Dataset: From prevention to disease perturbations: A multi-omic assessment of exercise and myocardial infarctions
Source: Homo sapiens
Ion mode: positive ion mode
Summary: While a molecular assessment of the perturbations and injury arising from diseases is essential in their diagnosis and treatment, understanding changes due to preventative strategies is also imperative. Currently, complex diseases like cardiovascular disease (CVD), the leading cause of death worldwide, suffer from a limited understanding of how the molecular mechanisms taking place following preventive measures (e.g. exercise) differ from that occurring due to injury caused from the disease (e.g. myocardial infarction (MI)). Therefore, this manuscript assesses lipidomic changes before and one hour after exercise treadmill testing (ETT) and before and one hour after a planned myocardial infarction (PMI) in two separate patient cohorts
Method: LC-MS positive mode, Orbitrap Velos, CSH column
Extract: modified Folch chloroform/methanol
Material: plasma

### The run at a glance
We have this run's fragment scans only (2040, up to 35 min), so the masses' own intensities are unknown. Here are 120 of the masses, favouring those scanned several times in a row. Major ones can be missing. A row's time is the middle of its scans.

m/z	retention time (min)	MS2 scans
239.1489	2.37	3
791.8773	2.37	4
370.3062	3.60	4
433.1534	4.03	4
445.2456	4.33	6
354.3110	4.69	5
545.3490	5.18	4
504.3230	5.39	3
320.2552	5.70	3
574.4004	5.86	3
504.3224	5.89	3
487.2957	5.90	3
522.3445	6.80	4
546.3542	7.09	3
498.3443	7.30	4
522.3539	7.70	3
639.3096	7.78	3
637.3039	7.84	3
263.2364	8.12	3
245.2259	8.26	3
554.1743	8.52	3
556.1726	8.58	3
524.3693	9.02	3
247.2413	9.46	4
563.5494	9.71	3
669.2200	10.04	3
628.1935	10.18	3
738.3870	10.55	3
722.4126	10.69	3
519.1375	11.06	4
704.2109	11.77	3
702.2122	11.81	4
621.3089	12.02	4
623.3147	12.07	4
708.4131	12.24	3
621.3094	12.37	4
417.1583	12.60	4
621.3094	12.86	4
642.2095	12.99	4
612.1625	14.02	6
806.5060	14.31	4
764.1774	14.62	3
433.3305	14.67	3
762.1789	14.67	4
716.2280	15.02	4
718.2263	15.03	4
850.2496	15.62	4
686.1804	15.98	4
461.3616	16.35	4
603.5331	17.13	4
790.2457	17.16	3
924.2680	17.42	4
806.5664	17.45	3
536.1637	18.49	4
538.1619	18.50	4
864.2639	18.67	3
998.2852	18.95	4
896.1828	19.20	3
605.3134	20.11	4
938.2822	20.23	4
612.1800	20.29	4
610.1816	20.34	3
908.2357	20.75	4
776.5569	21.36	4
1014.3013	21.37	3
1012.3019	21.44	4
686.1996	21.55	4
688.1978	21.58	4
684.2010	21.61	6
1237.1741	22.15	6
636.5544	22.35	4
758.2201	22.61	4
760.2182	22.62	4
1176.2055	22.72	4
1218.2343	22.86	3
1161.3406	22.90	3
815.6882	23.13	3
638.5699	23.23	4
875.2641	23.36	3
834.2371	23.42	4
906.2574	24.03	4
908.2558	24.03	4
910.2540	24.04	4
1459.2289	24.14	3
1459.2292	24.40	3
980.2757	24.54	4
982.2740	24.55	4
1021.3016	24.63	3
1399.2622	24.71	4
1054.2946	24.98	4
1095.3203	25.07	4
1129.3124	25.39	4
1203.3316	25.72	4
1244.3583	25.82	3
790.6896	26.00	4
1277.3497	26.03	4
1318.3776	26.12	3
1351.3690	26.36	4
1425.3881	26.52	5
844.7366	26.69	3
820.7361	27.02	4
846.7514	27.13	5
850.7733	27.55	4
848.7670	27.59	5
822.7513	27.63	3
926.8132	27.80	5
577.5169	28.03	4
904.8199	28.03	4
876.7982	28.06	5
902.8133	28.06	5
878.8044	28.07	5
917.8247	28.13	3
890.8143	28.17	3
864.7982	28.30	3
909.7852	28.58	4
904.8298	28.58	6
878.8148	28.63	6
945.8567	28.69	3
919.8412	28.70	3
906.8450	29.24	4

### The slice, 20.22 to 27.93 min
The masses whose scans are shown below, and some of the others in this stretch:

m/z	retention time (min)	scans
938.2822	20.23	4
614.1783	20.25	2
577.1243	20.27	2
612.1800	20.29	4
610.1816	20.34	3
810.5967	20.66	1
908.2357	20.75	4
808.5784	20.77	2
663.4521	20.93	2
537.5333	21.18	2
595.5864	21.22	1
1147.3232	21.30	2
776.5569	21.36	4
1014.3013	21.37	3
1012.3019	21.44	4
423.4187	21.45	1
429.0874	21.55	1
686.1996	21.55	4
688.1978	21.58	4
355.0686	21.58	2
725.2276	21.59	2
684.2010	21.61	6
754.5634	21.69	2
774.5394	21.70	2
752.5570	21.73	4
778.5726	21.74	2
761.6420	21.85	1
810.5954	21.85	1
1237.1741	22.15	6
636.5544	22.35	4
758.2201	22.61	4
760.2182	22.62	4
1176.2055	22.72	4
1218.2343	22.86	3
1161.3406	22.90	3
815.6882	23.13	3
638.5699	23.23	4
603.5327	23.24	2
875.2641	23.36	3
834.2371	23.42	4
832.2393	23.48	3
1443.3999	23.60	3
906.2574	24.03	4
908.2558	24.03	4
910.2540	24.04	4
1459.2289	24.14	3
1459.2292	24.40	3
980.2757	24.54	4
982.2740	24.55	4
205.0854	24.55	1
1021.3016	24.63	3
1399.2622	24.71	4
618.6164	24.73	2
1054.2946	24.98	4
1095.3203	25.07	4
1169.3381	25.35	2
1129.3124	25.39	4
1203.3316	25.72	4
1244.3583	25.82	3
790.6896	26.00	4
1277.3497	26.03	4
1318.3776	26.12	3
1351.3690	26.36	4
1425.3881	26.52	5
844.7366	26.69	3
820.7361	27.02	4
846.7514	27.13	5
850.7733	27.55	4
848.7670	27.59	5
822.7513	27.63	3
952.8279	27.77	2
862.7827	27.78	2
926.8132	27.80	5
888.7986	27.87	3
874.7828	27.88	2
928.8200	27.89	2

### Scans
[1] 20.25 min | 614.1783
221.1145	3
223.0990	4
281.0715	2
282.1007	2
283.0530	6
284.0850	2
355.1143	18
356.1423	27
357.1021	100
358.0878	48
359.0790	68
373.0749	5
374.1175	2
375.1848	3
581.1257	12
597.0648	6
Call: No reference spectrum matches. Ranked ion formulas (unconfirmed): C29H32N3O10S+, score 0.10.

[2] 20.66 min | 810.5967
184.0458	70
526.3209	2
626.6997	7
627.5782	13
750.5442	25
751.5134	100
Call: Best ion formula, uncertain: C46H85NO8P+.

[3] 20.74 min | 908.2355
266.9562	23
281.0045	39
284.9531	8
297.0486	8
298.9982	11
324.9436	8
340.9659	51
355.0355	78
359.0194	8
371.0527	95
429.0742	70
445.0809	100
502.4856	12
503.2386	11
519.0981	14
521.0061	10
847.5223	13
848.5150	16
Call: Reads as siloxane background ion. A better scan would help confirm this. Confidence 0.93.

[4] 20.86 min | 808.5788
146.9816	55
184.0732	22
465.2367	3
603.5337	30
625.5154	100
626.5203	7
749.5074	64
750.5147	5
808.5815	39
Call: Composition C44H84NNaO8P+; not identified further. Confidence 0.95. Class: Glycerophospholipids.
Assigned peaks: 146.9816 = C2H5NaO4P+; 749.5074 = C41H75NaO8P+ (C3H9N lost); 808.5815 = C44H84NNaO8P+ (precursor)

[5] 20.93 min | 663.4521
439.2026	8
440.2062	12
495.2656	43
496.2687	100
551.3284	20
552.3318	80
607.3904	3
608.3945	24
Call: [M+H]+ of C42H63O4P, probably Tris(2,4-di-tert-butylphenyl)phosphate, CC(C)(C)c1ccc(OP(=O)(Oc2ccc(C(C)(C)C)cc2C(C)(C)C)Oc2ccc(C(C)(C)C)cc2C(C)(C)C)c(C(C)(C)C)c1.

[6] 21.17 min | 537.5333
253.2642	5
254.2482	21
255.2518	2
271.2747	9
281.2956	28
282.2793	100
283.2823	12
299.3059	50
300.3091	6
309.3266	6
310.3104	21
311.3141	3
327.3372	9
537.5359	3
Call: [M+H]+ of C34H68N2O2; a weak lead is N-[2-(hexadecanoylamino)ethyl]hexadecanamide, CCCCCCCCCCCCCCCC(=O)NCCNC(=O)CCCCCCCCCCCCCCC or something close to it. Confidence 0.57. Class: Fatty Acyls.
Assigned peaks: 253.2642 = C16H33N2+; 254.2482 = C16H32NO+; 271.2747 = C16H35N2O+; 281.2956 = C18H37N2+; 282.2793 = C18H36NO+; 299.3059 = C18H39N2O+; 309.3266 = C20H41N2+; 310.3104 = C20H40NO+; 327.3372 = C20H43N2O+; 537.5359 = C34H69N2O2+ (precursor)

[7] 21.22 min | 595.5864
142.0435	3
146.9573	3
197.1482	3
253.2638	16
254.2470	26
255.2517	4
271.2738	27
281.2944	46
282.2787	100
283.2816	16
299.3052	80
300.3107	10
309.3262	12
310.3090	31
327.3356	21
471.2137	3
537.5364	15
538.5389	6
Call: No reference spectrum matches. Ranked ion formulas (unconfirmed): C36H75N4O2+, score 0.30.

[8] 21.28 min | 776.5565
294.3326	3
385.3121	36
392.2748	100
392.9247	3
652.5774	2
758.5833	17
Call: Best ion formula, uncertain: C45H79NO7P+. A better scan would help confirm this.

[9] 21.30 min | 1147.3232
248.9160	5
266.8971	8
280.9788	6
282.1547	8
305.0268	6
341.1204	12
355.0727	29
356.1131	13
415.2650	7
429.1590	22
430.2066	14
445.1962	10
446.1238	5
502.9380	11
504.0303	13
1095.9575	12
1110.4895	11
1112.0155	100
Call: Best ion formula, uncertain: C54H60NaO26+.

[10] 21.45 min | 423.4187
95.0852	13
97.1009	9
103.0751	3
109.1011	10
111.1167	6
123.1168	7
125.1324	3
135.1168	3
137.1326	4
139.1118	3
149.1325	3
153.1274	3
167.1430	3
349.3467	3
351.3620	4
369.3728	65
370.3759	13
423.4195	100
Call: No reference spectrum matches. Ranked ion formulas (unconfirmed): C28H55O2+, score 0.90. The first would be C28H54O2 as [M+H]+. Assuming C28H55O2+: assigned product ions: 369.3728 C24H49O2+, 351.3620 C24H47O+, 349.3467 C24H45O+, 167.1430 C11H19O+, 153.1274 C10H17O+, 149.1325 C11H17+, 139.1118 C9H15O+, 137.1326 C10H17+, 135.1168 C10H15+, 123.1168 C9H15+, 111.1167 C8H15+, 109.1011 C8H13+, 97.1009 C7H13+, 95.0852 C7H11+.

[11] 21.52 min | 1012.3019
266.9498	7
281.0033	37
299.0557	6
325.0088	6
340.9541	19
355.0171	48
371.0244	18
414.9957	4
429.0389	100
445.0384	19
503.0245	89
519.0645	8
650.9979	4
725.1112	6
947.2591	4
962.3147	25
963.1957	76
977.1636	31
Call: Reads as siloxane background ion. A better scan would help confirm this. Confidence 0.93.

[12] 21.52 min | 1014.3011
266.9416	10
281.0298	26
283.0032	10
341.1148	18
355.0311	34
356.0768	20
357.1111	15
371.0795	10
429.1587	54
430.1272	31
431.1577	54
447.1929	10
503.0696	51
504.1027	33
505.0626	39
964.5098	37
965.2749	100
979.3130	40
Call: Reads as siloxane background ion. A better scan would help confirm this. Confidence 0.93.

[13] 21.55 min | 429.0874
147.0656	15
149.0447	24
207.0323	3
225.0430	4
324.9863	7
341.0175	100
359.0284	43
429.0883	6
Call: Reads as siloxane background ion. Confidence 0.95.

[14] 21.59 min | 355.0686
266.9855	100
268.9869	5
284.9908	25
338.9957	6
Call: Reads as siloxane background ion. A better scan would help confirm this. Confidence 0.93.

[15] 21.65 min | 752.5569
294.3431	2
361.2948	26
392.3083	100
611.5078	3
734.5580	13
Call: Best ion formula, uncertain: C43H79NO7P+. Confidence 0.50.

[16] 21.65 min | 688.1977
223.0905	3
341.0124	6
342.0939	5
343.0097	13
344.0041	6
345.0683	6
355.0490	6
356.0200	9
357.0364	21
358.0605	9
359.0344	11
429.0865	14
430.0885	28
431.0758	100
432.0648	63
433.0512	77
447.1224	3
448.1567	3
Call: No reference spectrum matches. Ranked ion formulas (unconfirmed): C34H35NNaO13+, score 0.16.

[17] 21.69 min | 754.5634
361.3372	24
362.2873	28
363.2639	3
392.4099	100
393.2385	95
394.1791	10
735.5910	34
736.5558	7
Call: Best ion formula, uncertain: C43H79NO7P+. What was isolated is the M+2 isotope of that ion.

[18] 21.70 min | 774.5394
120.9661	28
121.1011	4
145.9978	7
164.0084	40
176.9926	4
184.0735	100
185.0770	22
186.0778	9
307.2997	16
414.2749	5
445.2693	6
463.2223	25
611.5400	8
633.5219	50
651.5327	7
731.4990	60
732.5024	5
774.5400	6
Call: Best ion formula, uncertain: C43H78NNaO7P+. Confidence 0.76. Class: Glycerophospholipids. A better scan would help confirm this.
Assigned peaks: 145.9978 = C2H6NNaO3P+; 164.0084 = C2H8NNaO4P+; 307.2997 = C21H39O+; 463.2223 = C23H37NaO6P+; 611.5400 = C41H71O3+ (C2H7NNaO4P lost); 731.4990 = C41H73NaO7P+ (C2H5N lost); 774.5400 = C43H78NNaO7P+ (precursor)

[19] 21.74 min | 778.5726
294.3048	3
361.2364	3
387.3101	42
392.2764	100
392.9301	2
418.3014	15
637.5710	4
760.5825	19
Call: Composition C45H81NO7P+; not identified further. A better scan would help confirm this.

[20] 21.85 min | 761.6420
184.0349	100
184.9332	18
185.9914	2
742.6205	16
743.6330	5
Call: Best ion formula, uncertain: C43H88N2O6P+. What was isolated is the M+2 isotope of that ion.

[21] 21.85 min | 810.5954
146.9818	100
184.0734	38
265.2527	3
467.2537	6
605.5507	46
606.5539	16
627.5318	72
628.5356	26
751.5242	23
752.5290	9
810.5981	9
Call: Composition C44H86NNaO8P+; not identified further. A better scan would help confirm this. Confidence 0.92.
Assigned peaks: 146.9818 = C2H5NaO4P+; 467.2537 = C23H41NaO6P+; 605.5507 = C39H73O4+; 751.5242 = C41H77NaO8P+ (C3H9N lost); 810.5981 = C44H86NNaO8P+ (precursor)

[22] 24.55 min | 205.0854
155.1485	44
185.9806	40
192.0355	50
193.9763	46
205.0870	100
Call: Best ion formula, uncertain: C12H13O3+.

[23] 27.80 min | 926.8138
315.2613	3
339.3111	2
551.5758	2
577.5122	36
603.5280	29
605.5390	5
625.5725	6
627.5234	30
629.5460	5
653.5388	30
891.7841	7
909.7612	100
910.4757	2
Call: Composition C59H108NO6+; not identified further.

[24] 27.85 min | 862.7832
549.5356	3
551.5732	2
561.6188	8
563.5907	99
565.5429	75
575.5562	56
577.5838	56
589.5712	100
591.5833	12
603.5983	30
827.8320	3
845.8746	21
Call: Composition C54H104NO6+; not identified further. A better scan would help confirm this.

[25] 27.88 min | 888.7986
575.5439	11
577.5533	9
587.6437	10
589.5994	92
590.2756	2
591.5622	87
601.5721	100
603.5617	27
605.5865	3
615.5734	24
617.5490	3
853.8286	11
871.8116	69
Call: Best ion formula, uncertain: C56H106NO6+. A better scan would help confirm this.

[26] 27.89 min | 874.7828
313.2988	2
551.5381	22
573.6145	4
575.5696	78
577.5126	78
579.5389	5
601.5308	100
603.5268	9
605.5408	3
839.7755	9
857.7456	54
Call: Best ion formula, uncertain: C55H104NO6+.

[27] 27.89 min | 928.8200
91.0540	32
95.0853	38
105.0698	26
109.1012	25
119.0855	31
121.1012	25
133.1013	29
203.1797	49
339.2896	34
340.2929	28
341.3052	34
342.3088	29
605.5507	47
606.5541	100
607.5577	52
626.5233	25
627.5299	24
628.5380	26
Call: Best ion formula, uncertain: C59H108NO6+. Confidence 0.85. Class: Glycerolipids. What was isolated is the M+2 isotope of that ion.

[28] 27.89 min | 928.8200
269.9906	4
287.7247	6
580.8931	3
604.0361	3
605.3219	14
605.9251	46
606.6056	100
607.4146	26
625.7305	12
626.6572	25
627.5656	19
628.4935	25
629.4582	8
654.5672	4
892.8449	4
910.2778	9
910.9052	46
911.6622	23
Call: Best ion formula, uncertain: C59H108NO6+. What was isolated is the M+2 isotope of that ion.

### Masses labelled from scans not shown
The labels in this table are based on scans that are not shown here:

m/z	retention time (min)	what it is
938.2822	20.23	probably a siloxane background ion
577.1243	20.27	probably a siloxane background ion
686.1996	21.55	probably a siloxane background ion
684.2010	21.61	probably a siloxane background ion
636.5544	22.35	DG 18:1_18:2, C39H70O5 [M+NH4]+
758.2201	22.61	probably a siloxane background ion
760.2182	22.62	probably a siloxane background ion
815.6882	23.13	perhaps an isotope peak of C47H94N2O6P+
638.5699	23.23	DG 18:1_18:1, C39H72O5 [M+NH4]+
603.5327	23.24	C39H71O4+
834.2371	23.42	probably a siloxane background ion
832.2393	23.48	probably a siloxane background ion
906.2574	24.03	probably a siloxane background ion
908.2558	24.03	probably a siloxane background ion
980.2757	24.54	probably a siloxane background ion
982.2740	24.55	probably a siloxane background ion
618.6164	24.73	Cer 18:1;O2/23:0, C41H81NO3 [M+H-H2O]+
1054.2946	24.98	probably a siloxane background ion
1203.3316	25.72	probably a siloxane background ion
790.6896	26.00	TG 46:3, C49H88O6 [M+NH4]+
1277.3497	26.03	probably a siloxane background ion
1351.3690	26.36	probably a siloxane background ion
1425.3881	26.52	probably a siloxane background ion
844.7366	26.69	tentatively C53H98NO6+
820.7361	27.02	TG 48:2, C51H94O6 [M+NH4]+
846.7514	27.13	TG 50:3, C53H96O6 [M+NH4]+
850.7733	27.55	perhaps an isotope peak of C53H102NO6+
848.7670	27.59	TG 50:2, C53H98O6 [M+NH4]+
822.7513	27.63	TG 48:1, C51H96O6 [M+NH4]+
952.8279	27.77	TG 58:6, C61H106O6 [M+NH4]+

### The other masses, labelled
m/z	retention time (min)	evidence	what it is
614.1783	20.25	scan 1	unlabelled
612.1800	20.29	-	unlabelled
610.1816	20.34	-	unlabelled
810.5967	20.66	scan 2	tentatively C46H85NO8P+
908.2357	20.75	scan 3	probably a siloxane background ion
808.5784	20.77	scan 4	C44H84NNaO8P+
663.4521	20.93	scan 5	likely Tris(2,4-di-tert-butylphenyl)phosphate, C42H63O4P [M+H]+, usually a lab contaminant
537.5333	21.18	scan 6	tentatively N-[2-(hexadecanoylamino)ethyl]hexadecanamide or an isomer, C34H68N2O2 [M+H]+, usually a lab contaminant
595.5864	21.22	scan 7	unlabelled
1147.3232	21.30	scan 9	tentatively C54H60NaO26+
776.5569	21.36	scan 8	tentatively C45H79NO7P+
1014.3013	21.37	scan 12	probably a siloxane background ion
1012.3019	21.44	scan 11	probably a siloxane background ion
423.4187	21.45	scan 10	unlabelled
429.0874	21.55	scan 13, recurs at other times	probably a siloxane background ion (perhaps background, or a peak's tail)
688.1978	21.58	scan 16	unlabelled
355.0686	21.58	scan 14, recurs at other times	probably a siloxane background ion (perhaps background, or a peak's tail)
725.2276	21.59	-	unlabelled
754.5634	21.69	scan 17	perhaps an isotope peak of C43H79NO7P+
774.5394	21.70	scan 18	tentatively C43H78NNaO7P+
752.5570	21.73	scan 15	tentatively C43H79NO7P+
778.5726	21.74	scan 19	probably C45H81NO7P+
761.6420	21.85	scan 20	perhaps an isotope peak of C43H88N2O6P+
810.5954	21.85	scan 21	probably C44H86NNaO8P+
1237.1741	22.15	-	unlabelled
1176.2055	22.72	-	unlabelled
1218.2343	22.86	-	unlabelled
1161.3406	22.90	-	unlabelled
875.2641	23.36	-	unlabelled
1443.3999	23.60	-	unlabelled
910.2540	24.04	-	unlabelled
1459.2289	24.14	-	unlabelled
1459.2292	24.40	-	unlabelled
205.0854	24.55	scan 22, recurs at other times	tentatively C12H13O3+ (perhaps background, or a peak's tail)
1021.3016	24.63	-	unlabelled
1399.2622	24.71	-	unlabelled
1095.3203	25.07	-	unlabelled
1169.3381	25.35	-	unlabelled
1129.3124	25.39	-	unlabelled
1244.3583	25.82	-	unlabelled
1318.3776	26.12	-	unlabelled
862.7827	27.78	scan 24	probably C54H104NO6+
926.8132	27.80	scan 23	probably C59H108NO6+
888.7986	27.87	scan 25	tentatively C56H106NO6+
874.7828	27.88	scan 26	tentatively C55H104NO6+
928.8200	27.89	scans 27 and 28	perhaps an isotope peak of C59H108NO6+